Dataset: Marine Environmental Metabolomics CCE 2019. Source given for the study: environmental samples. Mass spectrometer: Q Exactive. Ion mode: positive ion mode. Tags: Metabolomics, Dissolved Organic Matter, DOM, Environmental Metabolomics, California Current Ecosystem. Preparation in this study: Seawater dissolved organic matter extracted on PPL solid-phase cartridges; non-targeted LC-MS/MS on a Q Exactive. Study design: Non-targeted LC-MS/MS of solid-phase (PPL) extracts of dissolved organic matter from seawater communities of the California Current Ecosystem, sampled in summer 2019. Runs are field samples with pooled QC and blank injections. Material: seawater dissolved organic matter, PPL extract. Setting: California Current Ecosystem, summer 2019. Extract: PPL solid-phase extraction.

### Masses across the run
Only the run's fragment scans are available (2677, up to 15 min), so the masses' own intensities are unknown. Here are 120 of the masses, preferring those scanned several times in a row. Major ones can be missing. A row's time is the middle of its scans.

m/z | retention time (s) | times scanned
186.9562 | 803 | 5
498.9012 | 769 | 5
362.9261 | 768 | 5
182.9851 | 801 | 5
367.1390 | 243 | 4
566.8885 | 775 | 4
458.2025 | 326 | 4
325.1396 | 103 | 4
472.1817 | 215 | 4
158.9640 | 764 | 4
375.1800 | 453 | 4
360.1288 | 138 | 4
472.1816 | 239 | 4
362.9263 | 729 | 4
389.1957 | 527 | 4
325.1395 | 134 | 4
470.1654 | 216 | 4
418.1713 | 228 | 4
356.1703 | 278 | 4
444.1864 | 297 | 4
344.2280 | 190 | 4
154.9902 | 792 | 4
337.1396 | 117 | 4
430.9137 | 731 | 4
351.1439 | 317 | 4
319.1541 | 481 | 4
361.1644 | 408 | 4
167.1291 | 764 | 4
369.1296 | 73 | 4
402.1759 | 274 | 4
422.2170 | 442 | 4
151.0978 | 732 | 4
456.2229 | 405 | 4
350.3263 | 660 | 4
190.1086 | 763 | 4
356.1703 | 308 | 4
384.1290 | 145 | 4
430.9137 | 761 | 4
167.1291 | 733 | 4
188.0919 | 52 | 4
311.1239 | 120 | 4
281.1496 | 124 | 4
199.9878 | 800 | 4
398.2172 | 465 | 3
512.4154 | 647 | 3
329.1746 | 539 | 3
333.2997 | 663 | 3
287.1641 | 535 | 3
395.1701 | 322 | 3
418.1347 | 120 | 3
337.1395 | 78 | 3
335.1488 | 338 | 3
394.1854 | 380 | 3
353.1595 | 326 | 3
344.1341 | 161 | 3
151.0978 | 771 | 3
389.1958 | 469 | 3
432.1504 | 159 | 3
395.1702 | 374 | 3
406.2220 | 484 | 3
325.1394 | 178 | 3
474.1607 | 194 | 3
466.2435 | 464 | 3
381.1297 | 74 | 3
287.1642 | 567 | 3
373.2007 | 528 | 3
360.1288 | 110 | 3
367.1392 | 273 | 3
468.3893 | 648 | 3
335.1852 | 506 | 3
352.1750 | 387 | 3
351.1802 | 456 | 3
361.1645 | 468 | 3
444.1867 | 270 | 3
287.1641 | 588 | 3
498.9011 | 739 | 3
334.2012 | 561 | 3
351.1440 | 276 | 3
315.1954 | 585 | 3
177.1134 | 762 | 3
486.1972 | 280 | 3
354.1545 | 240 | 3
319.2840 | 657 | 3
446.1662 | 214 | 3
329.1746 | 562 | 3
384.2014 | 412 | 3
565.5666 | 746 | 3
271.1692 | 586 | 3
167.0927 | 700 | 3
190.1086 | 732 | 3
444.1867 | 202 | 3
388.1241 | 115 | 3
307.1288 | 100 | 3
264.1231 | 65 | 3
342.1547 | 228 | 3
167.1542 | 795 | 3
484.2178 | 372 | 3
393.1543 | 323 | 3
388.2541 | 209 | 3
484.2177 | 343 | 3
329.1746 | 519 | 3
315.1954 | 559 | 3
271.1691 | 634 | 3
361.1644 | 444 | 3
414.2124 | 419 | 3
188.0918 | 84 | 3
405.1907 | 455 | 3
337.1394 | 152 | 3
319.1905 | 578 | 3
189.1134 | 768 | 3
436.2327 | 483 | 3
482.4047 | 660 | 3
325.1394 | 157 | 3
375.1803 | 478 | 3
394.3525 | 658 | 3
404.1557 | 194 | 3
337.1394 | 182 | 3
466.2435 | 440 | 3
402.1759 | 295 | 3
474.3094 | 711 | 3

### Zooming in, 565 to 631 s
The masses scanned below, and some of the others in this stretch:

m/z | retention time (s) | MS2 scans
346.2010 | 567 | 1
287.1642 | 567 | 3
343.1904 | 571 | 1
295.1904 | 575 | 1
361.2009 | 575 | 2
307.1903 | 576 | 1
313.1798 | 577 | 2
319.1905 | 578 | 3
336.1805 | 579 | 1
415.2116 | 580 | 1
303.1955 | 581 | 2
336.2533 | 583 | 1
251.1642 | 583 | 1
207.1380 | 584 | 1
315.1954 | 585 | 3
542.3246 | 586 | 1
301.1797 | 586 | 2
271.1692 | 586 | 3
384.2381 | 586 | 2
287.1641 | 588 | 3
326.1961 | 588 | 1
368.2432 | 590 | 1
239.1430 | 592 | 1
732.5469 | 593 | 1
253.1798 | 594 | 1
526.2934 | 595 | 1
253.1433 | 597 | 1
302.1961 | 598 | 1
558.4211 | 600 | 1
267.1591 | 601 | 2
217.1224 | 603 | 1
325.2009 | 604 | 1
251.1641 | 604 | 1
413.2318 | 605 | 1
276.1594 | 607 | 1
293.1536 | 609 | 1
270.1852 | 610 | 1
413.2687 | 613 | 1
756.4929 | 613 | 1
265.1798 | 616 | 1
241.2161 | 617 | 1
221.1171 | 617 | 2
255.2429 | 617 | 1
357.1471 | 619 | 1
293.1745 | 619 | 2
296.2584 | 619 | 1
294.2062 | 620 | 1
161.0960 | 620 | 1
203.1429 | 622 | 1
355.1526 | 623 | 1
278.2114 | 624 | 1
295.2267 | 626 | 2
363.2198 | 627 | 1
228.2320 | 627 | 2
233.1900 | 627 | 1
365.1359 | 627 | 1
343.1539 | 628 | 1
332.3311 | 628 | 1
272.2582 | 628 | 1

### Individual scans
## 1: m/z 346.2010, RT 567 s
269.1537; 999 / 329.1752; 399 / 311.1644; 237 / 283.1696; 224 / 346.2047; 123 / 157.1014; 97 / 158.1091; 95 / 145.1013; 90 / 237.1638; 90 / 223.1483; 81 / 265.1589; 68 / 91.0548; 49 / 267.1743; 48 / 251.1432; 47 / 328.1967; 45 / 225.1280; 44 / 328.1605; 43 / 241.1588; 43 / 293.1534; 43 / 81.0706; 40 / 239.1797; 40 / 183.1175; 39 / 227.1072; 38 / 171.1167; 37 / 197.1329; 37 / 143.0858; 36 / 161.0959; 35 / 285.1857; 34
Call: Likely formula C20H24O4 ([M+NH4]+, ion C20H28NO4+). Confidence 0.94.
Annotated peaks: 91.0548: C7H7+; 145.1013: C11H13+; 223.1483: C17H19+ (loss of C3H9NO4); 225.1280: C16H17O+ (loss of C4H11NO3); 237.1638: C18H21+ (loss of C2H7NO4); 241.1588: C17H21O+ (loss of C3H7NO3); 251.1432: C18H19O+; 265.1589: C19H21O+; 267.1743: C19H23O+ (loss of CH5NO3); 269.1537: C18H21O2+ (loss of C2H7NO2); 283.1696: C19H23O2+ (loss of CH5NO2); 311.1644: C20H23O3+ (loss of H2O + NH3); 329.1752: C20H25O4+ (loss of NH3); 346.2047: precursor

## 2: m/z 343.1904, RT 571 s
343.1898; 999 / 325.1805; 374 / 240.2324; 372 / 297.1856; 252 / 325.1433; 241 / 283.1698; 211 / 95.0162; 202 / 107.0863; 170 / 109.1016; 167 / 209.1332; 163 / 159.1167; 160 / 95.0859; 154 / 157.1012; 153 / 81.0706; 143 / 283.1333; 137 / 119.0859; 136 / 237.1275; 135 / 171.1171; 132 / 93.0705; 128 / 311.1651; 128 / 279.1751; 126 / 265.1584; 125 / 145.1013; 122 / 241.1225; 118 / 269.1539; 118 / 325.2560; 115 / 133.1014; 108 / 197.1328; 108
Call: Ion formula C21H27O4+; adduct and structure open. Confidence 1.00.
Annotated peaks: 81.0706: C6H9+; 93.0705: C7H9+; 95.0859: C7H11+; 107.0863: C8H11+; 109.1016: C8H13+; 119.0859: C9H11+; 133.1014: C10H13+; 145.1013: C11H13+ (loss of C10H14O4); 159.1167: C12H15+ (loss of C9H12O4); 171.1171: C13H15+ (loss of C8H12O4); 197.1328: C15H17+ (loss of C6H10O4); 209.1332: C16H17+ (loss of C5H10O4); 237.1275: C17H17O+ (loss of C4H10O3); 241.1225: C16H17O2+ (loss of C5H10O2); 269.1539: C18H21O2+ (loss of C3H6O2); 279.1751: C20H23O+ (loss of CH2O2 + H2O); 283.1333: C18H19O3+ (loss of C3H8O); 283.1698: C19H23O2+ (loss of C2H4O2); 297.1856: C20H25O2+ (loss of CH2O2); 311.1651: C20H23O3+ (loss of CH4O); 325.1805: C21H25O3+ (loss of H2O); 343.1898: precursor

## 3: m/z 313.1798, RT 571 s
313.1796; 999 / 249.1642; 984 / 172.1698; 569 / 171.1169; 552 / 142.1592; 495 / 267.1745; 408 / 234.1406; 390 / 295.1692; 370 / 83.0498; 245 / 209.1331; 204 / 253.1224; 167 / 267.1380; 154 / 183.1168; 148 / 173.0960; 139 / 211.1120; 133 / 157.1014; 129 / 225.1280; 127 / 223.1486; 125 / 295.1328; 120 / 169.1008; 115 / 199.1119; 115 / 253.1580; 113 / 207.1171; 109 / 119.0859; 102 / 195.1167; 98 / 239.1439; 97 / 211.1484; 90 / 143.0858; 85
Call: Ion formula C20H25O3+; adduct and structure open. Confidence 0.99.
Annotated peaks: 83.0498: C5H7O+; 119.0859: C9H11+ (loss of C11H14O3); 143.0858: C11H11+ (loss of C9H14O3); 169.1008: C13H13+ (loss of C7H12O3); 171.1169: C13H15+ (loss of C7H10O3); 183.1168: C14H15+ (loss of C6H10O3); 195.1167: C15H15+ (loss of C5H10O3); 199.1119: C14H15O+ (loss of C6H10O2); 207.1171: C16H15+ (loss of C4H10O3); 209.1331: C16H17+ (loss of C4H8O3); 211.1120: C15H15O+ (loss of C5H10O2); 211.1484: C16H19+ (loss of C4H6O3); 223.1486: C17H19+ (loss of C3H6O3); 225.1280: C16H17O+ (loss of C4H8O2); 234.1406: C18H18+•; 239.1439: C17H19O+ (loss of C3H6O2); 249.1642: C19H21+ (loss of CH2O2 + H2O); 253.1224: C17H17O2+ (loss of C3H8O); 267.1380: C18H19O2+ (loss of C2H6O); 267.1745: C19H23O+ (loss of CH2O2); 313.1796: precursor

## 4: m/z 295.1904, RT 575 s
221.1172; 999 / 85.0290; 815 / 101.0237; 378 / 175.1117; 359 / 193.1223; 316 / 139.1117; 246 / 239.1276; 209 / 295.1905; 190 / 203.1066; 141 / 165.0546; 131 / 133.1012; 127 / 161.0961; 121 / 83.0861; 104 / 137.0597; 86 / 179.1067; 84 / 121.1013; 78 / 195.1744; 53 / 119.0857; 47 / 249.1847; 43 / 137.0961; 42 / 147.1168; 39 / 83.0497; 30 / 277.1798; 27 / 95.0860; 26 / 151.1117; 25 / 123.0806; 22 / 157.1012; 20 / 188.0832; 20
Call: Likely formula C17H26O4 ([M+H]+, ion C17H27O4+). Confidence 0.87.
Annotated peaks: 83.0861: C6H11+; 85.0290: C4H5O2+; 101.0237: C4H5O3+ (loss of C13H22O); 119.0857: C9H11+ (loss of C8H16O4); 121.1013: C9H13+ (loss of C8H14O4); 133.1012: C10H13+ (loss of C7H14O4); 137.0597: C8H9O2+ (loss of C9H18O2); 137.0961: C9H13O+ (loss of C8H14O3); 139.1117: C9H15O+ (loss of C8H12O3); 161.0961: C11H13O+ (loss of C6H14O3); 165.0546: C9H9O3+ (loss of C8H18O); 175.1117: C12H15O+ (loss of C5H12O3); 179.1067: C11H15O2+ (loss of C6H12O2); 193.1223: C12H17O2+ (loss of C5H10O2); 195.1744: C13H23O+ (loss of C4H4O3); 221.1172: C13H17O3+ (loss of C4H10O); 239.1276: C13H19O4+ (loss of C4H8); 249.1847: C16H25O2+ (loss of CH2O2); 295.1905: precursor

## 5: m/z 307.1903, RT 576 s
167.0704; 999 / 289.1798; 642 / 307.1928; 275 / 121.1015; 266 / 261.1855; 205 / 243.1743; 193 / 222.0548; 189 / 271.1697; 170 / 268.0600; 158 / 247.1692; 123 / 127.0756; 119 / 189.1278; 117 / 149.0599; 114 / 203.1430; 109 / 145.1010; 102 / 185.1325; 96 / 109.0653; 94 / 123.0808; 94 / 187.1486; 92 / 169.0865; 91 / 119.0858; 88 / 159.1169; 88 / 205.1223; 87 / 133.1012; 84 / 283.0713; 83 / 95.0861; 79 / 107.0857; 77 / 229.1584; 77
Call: Ion formula C18H27O4+; adduct and structure open. Confidence 1.00.
Annotated peaks: 95.0861: C7H11+; 107.0857: C8H11+; 109.0653: C7H9O+ (loss of C11H18O3); 119.0858: C9H11+ (loss of C9H16O4); 121.1015: C9H13+ (loss of C9H14O4); 123.0808: C8H11O+ (loss of C10H16O3); 127.0756: C7H11O2+ (loss of C11H16O2); 133.1012: C10H13+ (loss of C8H14O4); 145.1010: C11H13+ (loss of C7H14O4); 149.0599: C9H9O2+ (loss of C9H18O2); 159.1169: C12H15+ (loss of C6H12O4); 167.0704: C9H11O3+ (loss of C9H16O); 169.0865: C9H13O3+ (loss of C9H14O); 185.1325: C14H17+ (loss of C4H10O4); 187.1486: C14H19+ (loss of C4H8O4); 189.1278: C13H17O+ (loss of C5H10O3); 203.1430: C14H19O+ (loss of C4H8O3); 205.1223: C13H17O2+ (loss of C5H10O2); 243.1743: C17H23O+ (loss of CH2O2 + H2O); 247.1692: C16H23O2+ (loss of C2H4O2); 261.1855: C17H25O2+ (loss of CH2O2); 271.1697: C18H23O2+ (loss of 2 H2O); 289.1798: C18H25O3+ (loss of H2O); 307.1928: precursor

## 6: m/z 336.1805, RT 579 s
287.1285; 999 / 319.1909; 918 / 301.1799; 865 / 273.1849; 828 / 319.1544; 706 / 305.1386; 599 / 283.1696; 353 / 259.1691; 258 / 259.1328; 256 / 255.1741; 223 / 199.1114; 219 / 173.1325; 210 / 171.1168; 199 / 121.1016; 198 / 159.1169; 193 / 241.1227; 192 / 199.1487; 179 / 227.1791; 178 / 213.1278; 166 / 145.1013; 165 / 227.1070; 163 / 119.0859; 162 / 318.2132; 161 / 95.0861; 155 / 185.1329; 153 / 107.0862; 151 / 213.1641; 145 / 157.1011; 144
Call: Likely formula C18H22O5 ([M+NH4]+, ion C18H26NO5+). Confidence 0.94.
Annotated peaks: 95.0861: C7H11+; 107.0862: C8H11+; 119.0859: C9H11+; 121.1016: C9H13+; 145.1013: C11H13+ (loss of C7H13NO5); 159.1169: C12H15+ (loss of C6H11NO5); 171.1168: C13H15+ (loss of C5H11NO5); 173.1325: C13H17+ (loss of C5H9NO5); 185.1329: C14H17+ (loss of C4H9NO5); 199.1114: C14H15O+ (loss of C4H11NO4); 199.1487: C15H19+ (loss of C3H7NO5); 213.1278: C15H17O+ (loss of C3H9NO4); 213.1641: C16H21+ (loss of C2H5NO5); 227.1070: C15H15O2+; 241.1227: C16H17O2+; 259.1328: C16H19O3+ (loss of C2H7NO2); 259.1691: C17H23O2+ (loss of CH3NO3); 287.1285: C17H19O4+; 305.1386: C17H21O5+ (loss of CH5N); 319.1544: C18H23O5+ (loss of NH3)

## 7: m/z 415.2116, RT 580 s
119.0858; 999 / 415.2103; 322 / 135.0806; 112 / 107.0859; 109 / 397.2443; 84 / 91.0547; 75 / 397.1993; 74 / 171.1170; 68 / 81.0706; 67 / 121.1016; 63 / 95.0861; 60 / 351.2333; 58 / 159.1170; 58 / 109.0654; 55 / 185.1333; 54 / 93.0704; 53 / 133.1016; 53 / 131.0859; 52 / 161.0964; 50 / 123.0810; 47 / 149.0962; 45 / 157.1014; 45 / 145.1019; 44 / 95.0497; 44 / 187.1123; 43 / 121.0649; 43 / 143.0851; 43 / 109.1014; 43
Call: Ion formula C24H31O6+; adduct and structure open. Confidence 0.99.
Annotated peaks: 81.0706: C6H9+; 91.0547: C7H7+; 93.0704: C7H9+; 95.0497: C6H7O+; 95.0861: C7H11+; 107.0859: C8H11+; 109.0654: C7H9O+; 109.1014: C8H13+; 119.0858: C9H11+; 121.0649: C8H9O+; 121.1016: C9H13+; 123.0810: C8H11O+; 131.0859: C10H11+; 133.1016: C10H13+; 135.0806: C9H11O+; 143.0851: C11H11+; 145.1019: C11H13+; 149.0962: C10H13O+; 159.1170: C12H15+; 161.0964: C11H13O+; 171.1170: C13H15+; 185.1333: C14H17+; 187.1123: C13H15O+; 415.2103: precursor

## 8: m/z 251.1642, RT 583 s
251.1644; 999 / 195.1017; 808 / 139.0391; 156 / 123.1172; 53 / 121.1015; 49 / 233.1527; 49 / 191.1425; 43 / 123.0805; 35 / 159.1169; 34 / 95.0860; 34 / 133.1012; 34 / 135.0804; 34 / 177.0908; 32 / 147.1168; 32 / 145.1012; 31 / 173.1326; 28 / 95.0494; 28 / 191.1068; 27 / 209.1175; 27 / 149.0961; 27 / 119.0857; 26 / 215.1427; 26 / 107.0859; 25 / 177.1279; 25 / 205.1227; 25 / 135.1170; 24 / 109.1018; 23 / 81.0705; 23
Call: Ion formula C15H23O3+; adduct and structure open. Confidence 1.00.
Annotated peaks: 95.0860: C7H11+ (loss of C8H12O3); 121.1015: C9H13+ (loss of C6H10O3); 123.0805: C8H11O+ (loss of C7H12O2); 123.1172: C9H15+ (loss of C6H8O3); 133.1012: C10H13+ (loss of C5H10O3); 135.0804: C9H11O+ (loss of C6H12O2); 139.0391: C7H7O3+ (loss of C8H16); 147.1168: C11H15+ (loss of C4H8O3); 159.1169: C12H15+ (loss of C3H8O3); 177.0908: C11H13O2+ (loss of C4H10O); 195.1017: C11H15O3+ (loss of C4H8); 251.1644: precursor

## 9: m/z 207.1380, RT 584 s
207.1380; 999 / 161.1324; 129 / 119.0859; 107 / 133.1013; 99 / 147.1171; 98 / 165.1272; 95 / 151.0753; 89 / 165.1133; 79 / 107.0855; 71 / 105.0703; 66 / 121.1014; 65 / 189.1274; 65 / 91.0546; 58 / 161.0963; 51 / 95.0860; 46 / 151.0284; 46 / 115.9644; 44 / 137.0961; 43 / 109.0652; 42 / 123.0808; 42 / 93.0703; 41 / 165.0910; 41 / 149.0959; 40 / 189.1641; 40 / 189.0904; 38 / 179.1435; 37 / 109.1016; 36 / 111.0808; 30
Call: Ion formula C13H19O2+; adduct and structure open. Confidence 1.00.
Annotated peaks: 91.0546: C7H7+ (loss of C6H12O2); 93.0703: C7H9+ (loss of C6H10O2); 95.0860: C7H11+ (loss of C6H8O2); 105.0703: C8H9+ (loss of C5H10O2); 107.0855: C8H11+ (loss of C5H8O2); 109.0652: C7H9O+ (loss of C6H10O); 109.1016: C8H13+ (loss of C5H6O2); 111.0808: C7H11O+ (loss of C6H8O); 119.0859: C9H11+ (loss of C4H8O2); 121.1014: C9H13+ (loss of C4H6O2); 123.0808: C8H11O+ (loss of C5H8O); 133.1013: C10H13+ (loss of C3H6O2); 137.0961: C9H13O+ (loss of C4H6O); 147.1171: C11H15+ (loss of C2H4O2); 149.0959: C10H13O+ (loss of C3H6O); 151.0753: C9H11O2+ (loss of C4H8); 161.0963: C11H13O+ (loss of C2H6O); 161.1324: C12H17+ (loss of CH2O2); 165.0910: C10H13O2+ (loss of C3H6); 165.1272: C11H17O+ (loss of C2H2O); 179.1435: C12H19O+ (loss of CO); 189.1274: C13H17O+ (loss of H2O); 207.1380: precursor

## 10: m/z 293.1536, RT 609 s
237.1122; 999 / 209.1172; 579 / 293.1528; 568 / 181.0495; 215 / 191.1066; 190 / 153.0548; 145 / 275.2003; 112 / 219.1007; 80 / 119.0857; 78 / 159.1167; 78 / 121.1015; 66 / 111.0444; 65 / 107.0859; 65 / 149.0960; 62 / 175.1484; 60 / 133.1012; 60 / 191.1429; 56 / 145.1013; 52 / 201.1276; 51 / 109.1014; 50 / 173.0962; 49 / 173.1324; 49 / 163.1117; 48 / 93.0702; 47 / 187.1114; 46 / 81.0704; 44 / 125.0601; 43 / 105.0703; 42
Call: Ion formula C20H21O2+; adduct and structure open. This ion alone may not settle the call. Some main peaks are unassigned, so the spectrum may be mixed.

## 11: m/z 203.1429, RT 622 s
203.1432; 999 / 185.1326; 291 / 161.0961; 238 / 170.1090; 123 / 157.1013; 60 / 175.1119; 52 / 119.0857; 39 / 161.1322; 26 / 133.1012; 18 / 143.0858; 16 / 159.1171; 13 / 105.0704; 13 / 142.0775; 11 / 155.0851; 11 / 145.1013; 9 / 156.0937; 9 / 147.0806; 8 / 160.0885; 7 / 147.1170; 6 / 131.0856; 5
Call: Likely formula C14H18O ([M+H]+, ion C14H19O+). Confidence 0.72.
Annotated peaks: 105.0704: C8H9+ (loss of C6H10O); 119.0857: C9H11+ (loss of C5H8O); 133.1012: C10H13+ (loss of C4H6O); 143.0858: C11H11+ (loss of C3H8O); 159.1171: C12H15+ (loss of C2H4O); 161.0961: C11H13O+ (loss of C3H6); 161.1322: C12H17+ (loss of C2H2O); 170.1090: C13H14+•; 175.1119: C12H15O+ (loss of C2H4); 185.1326: C14H17+ (loss of H2O); 203.1432: precursor

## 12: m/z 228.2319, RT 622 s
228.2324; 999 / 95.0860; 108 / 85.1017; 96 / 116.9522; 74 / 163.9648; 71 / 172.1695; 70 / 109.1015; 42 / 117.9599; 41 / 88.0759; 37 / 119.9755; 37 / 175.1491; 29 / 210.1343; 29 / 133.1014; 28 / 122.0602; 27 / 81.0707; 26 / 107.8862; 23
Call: Likely formula C14H29NO ([M+H]+, ion C14H30NO+). This scan alone may not settle the call. Confidence 0.80.
Annotated peaks: 81.0707: C6H9+; 85.1017: C6H13+ (loss of C8H17NO); 88.0759: C4H10NO+ (loss of C10H20); 95.0860: C7H11+; 109.1015: C8H13+; 172.1695: C10H22NO+ (loss of C4H8); 228.2324: precursor
Structure candidates for C14H29NO [M+H]+, most likely first: 0.12 Tetradecanamide, CCCCCCCCCCCCCC(N)=O; 0.88 none of these

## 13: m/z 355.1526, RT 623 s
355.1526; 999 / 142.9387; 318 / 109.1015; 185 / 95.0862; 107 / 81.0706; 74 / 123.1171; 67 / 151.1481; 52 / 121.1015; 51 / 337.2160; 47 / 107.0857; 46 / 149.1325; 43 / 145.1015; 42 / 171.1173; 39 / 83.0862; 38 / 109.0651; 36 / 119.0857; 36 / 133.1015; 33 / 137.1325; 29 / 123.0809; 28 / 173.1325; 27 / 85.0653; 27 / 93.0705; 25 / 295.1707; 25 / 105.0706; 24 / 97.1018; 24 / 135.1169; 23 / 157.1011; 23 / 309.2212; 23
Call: Best ion formula, uncertain: C19H24NaO5+. This ion alone may not settle the call. Confidence 0.57.
Annotated peaks: 81.0706: C6H9+; 83.0862: C6H11+; 85.0653: C5H9O+; 93.0705: C7H9+; 95.0862: C7H11+; 97.1018: C7H13+; 105.0706: C8H9+; 107.0857: C8H11+; 109.0651: C7H9O+; 109.1015: C8H13+; 119.0857: C9H11+; 121.1015: C9H13+; 123.0809: C8H11O+; 123.1171: C9H15+; 133.1015: C10H13+; 135.1169: C10H15+; 137.1325: C10H17+; 145.1015: C11H13+; 149.1325: C11H17+; 151.1481: C11H19+; 171.1173: C13H15+ (loss of C6H9NaO5); 173.1325: C13H17+ (loss of C6H7NaO5); 355.1526: precursor

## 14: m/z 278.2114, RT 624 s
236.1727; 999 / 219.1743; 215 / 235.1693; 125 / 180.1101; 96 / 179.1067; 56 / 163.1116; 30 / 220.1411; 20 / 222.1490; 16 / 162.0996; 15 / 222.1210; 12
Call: Best ion formula, uncertain: C17H28NO2+.

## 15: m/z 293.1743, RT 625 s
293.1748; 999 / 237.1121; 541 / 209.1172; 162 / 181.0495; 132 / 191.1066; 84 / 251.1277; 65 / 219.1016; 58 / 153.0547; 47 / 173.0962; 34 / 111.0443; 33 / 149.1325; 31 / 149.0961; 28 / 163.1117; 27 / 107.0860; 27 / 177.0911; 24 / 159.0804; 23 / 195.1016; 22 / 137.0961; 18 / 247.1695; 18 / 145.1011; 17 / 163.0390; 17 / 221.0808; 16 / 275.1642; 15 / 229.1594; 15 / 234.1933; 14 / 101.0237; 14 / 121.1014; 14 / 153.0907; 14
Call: Likely formula C17H24O4 ([M+H]+, ion C17H25O4+). Confidence 0.81.
Annotated peaks: 107.0860: C8H11+ (loss of C9H14O4); 111.0443: C6H7O2+ (loss of C11H18O2); 149.0961: C10H13O+ (loss of C7H12O3); 149.1325: C11H17+ (loss of C6H8O4); 153.0547: C8H9O3+ (loss of C9H16O); 159.0804: C11H11O+ (loss of C6H14O3); 163.1117: C11H15O+ (loss of C6H10O3); 177.0911: C11H13O2+ (loss of C6H12O2); 181.0495: C9H9O4+ (loss of C8H16); 191.1066: C12H15O2+ (loss of C5H10O2); 195.1016: C11H15O3+ (loss of C6H10O); 209.1172: C12H17O3+ (loss of C5H8O); 219.1016: C13H15O3+ (loss of C4H10O); 237.1121: C13H17O4+ (loss of C4H8); 251.1277: C14H19O4+ (loss of C3H6); 293.1748: precursor

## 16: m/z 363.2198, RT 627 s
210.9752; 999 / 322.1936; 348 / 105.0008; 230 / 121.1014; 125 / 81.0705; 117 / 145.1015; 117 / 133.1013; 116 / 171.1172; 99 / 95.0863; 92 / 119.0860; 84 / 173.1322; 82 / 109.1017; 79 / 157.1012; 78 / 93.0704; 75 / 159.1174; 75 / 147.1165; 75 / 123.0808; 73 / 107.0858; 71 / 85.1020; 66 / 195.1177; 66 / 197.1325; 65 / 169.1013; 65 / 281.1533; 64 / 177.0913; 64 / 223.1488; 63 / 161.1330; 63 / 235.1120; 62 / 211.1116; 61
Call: Ion formula C18H35O5S+; adduct and structure open. This scan alone may not settle the call.

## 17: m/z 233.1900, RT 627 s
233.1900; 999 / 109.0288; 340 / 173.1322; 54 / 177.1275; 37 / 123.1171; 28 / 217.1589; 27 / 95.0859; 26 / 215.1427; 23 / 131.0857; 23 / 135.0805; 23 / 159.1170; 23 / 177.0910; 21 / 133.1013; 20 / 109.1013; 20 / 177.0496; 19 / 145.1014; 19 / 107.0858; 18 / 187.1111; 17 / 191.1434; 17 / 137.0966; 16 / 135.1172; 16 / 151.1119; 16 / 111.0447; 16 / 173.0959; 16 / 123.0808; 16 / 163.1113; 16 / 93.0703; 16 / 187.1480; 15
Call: Ion formula C16H25O+; adduct and structure open.

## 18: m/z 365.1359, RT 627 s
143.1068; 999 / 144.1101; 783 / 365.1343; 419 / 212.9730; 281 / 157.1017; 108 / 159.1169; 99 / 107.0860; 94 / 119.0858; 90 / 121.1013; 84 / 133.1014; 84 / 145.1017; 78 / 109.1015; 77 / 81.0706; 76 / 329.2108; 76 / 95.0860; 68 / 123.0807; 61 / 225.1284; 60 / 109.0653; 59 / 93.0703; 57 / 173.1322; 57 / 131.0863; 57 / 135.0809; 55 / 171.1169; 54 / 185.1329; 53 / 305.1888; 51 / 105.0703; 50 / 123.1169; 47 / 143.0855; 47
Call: Likely formula C20H22O5 ([M+Na]+, ion C20H22NaO5+). Confidence 0.87.
Annotated peaks: 81.0706: C6H9+; 93.0703: C7H9+; 95.0860: C7H11+; 105.0703: C8H9+; 107.0860: C8H11+; 109.0653: C7H9O+; 109.1015: C8H13+; 119.0858: C9H11+; 121.1013: C9H13+; 123.0807: C8H11O+; 123.1169: C9H15+; 131.0863: C10H11+; 133.1014: C10H13+; 135.0809: C9H11O+; 143.0855: C11H11+; 143.1068: C8H15O2+; 145.1017: C11H13+; 159.1169: C12H15+; 171.1169: C13H15+ (loss of C7H7NaO5); 173.1322: C13H17+ (loss of C7H5NaO5); 185.1329: C14H17+ (loss of C6H5NaO5); 225.1284: C16H17O+ (loss of C4H5NaO4); 365.1343: precursor

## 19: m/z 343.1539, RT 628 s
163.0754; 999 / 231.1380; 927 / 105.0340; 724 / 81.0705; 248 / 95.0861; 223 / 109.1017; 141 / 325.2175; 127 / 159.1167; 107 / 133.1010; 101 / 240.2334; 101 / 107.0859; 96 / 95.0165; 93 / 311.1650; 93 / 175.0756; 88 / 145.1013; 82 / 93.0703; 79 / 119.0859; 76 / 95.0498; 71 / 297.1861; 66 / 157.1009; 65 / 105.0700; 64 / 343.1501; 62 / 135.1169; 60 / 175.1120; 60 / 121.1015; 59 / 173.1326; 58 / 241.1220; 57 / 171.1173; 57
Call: Elutes with scan 18, and together they fit one molecule, C20H22O5, as [M+Na]+ there and [M+H]+ here. Likely Di(propylene glycol) dibenzoate, CC(COCC(C)OC(=O)c1ccccc1)OC(=O)c1ccccc1 or a close isomer (C20H22O5, [M+H]+). Confidence 0.76.
Annotated peaks: 81.0705: C6H9+; 93.0703: C7H9+; 95.0498: C6H7O+; 95.0861: C7H11+; 105.0340: C7H5O+; 105.0700: C8H9+; 107.0859: C8H11+; 109.1017: C8H13+; 119.0859: C9H11+; 121.1015: C9H13+; 133.1010: C10H13+; 135.1169: C10H15+; 145.1013: C11H13+ (loss of C9H10O5); 159.1167: C12H15+ (loss of C8H8O5); 163.0754: C10H11O2+ (loss of C10H12O3); 171.1173: C13H15+ (loss of C7H8O5); 173.1326: C13H17+ (loss of C7H6O5); 175.0756: C11H11O2+ (loss of C9H12O3); 175.1120: C12H15O+ (loss of C8H8O4); 231.1380: C15H19O2+ (loss of C5H4O3)
Structure candidates for C20H22O5 [M+H]+, most likely first: 0.14 Di(propylene glycol) dibenzoate, CC(COCC(C)OC(=O)c1ccccc1)OC(=O)c1ccccc1; 0.03 2-(2-benzoyloxypropoxy)propyl benzoate, CC(COC(=O)c1ccccc1)OCC(C)OC(=O)c1ccccc1; 0.03 1-(1-benzoyloxypropoxy)propyl benzoate, CCC(OC(=O)c1ccccc1)OC(CC)OC(=O)c1ccccc1; 0.80 none of these

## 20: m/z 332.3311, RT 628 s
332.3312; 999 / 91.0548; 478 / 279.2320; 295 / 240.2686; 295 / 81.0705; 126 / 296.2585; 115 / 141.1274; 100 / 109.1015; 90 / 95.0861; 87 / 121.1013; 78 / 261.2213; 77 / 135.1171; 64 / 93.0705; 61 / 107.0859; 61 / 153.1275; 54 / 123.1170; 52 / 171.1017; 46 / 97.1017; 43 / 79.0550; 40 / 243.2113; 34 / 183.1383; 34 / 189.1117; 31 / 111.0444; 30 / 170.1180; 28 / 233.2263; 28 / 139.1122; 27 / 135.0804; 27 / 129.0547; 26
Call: [M]+ of C23H42N; a weak lead is Benzyl-dimethyl-tetradecylammonium, CCCCCCCCCCCCCC[N+](C)(C)Cc1ccccc1 or something close to it. Confidence 0.61.
Annotated peaks: 79.0550: C6H7+; 81.0705: C6H9+; 91.0548: C7H7+; 93.0705: C7H9+; 95.0861: C7H11+; 97.1017: C7H13+; 107.0859: C8H11+; 109.1015: C8H13+; 121.1013: C9H13+; 123.1170: C9H15+; 135.1171: C10H15+ (loss of C13H27N); 233.2263: C17H29+ (loss of C6H13N); 240.2686: C16H34N+ (loss of C7H8); 332.3312: precursor

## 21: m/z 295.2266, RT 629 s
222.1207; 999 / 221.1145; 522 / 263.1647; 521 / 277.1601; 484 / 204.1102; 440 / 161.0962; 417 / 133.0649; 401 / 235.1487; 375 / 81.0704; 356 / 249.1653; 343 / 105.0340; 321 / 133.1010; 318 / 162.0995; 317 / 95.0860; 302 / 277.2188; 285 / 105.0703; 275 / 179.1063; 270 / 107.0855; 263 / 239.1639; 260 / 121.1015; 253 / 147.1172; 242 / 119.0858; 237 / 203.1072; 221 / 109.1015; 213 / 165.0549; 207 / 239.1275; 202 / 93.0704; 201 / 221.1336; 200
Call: Likely formula C18H30O3 ([M+H]+, ion C18H31O3+). Confidence 0.78.
Annotated peaks: 81.0704: C6H9+; 93.0704: C7H9+; 95.0860: C7H11+; 105.0340: C7H5O+; 105.0703: C8H9+ (loss of C10H22O3); 107.0855: C8H11+ (loss of C10H20O3); 109.1015: C8H13+ (loss of C10H18O3); 119.0858: C9H11+ (loss of C9H20O3); 121.1015: C9H13+ (loss of C9H18O3); 133.0649: C9H9O+; 133.1010: C10H13+ (loss of C8H18O3); 147.1172: C11H15+ (loss of C7H16O3); 161.0962: C11H13O+; 179.1063: C11H15O2+ (loss of C7H16O)

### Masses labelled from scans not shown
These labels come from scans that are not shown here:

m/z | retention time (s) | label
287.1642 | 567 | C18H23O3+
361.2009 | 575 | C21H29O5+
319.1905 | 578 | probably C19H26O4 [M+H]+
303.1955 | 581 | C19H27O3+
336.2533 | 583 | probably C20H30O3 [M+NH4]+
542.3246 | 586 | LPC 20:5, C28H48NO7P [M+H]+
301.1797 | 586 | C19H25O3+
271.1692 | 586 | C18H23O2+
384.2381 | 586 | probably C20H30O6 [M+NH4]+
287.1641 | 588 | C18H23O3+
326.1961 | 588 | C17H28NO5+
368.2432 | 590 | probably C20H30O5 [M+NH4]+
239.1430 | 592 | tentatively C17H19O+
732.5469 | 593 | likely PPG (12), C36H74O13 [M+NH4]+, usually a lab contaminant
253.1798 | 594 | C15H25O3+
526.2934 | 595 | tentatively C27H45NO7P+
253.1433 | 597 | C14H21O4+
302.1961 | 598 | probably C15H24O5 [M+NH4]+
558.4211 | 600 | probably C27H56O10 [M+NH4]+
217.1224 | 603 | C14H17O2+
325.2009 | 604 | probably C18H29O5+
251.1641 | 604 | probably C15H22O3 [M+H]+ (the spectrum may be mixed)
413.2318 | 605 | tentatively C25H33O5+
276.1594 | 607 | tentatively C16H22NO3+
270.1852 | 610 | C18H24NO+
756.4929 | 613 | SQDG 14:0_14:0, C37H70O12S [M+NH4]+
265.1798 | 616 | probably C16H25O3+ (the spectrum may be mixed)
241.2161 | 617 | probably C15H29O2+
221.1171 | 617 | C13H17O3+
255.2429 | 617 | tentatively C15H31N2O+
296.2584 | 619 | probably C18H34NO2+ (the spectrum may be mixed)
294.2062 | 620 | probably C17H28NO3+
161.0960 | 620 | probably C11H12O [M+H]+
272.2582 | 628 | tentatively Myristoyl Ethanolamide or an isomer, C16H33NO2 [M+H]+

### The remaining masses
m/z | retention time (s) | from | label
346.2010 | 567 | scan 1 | probably C20H24O4 [M+NH4]+
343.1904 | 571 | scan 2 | C21H27O4+
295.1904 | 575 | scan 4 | probably C17H26O4 [M+H]+
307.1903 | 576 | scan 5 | C18H27O4+
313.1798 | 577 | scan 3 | C20H25O3+
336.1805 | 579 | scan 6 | probably C18H22O5 [M+NH4]+
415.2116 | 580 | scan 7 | C24H31O6+
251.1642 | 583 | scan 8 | C15H23O3+
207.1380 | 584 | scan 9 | C13H19O2+
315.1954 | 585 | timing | probably [M+H-2H2O]+ of the molecule that gives 368.2432 (C20H30O5)
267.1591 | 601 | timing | probably [M+H-H2O]+ of the molecule that gives 302.1961 (C15H24O5)
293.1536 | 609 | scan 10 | probably C20H21O2+ (the spectrum may be mixed)
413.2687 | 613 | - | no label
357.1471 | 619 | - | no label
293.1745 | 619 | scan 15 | probably C17H24O4 [M+H]+
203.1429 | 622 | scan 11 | probably C14H18O [M+H]+
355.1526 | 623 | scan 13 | tentatively C19H24NaO5+
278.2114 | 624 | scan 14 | tentatively C17H28NO2+
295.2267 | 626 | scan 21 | probably C18H30O3 [M+H]+
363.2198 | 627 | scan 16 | probably C18H35O5S+
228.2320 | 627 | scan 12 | probably C14H29NO [M+H]+
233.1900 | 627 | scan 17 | probably C16H25O+
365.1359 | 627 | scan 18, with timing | probably [M+Na]+ of the molecule that gives 343.1539 (likely Di(propylene glycol) dibenzoate or an isomer), usually a lab contaminant
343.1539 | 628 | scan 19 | likely Di(propylene glycol) dibenzoate or an isomer, C20H22O5 [M+H]+, usually a lab contaminant
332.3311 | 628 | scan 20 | tentatively Benzyl-dimethyl-tetradecylammonium or an isomer, C23H42N [M]+, usually a lab contaminant

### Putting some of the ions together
- At 590 s, 2 masses probably come from one molecule, C20H30O5: 368.2432 [M+NH4]+ and 315.1954 [M+H-2H2O]+.
- At 598 s, 2 masses probably come from one molecule, C15H24O5: 302.1961 [M+NH4]+ and 267.1591 [M+H-H2O]+.
- At 628 s, 2 masses probably come from one molecule, likely Di(propylene glycol) dibenzoate or an isomer (C20H22O5), usually a lab contaminant: 343.1539 [M+H]+ and 365.1359 [M+Na]+.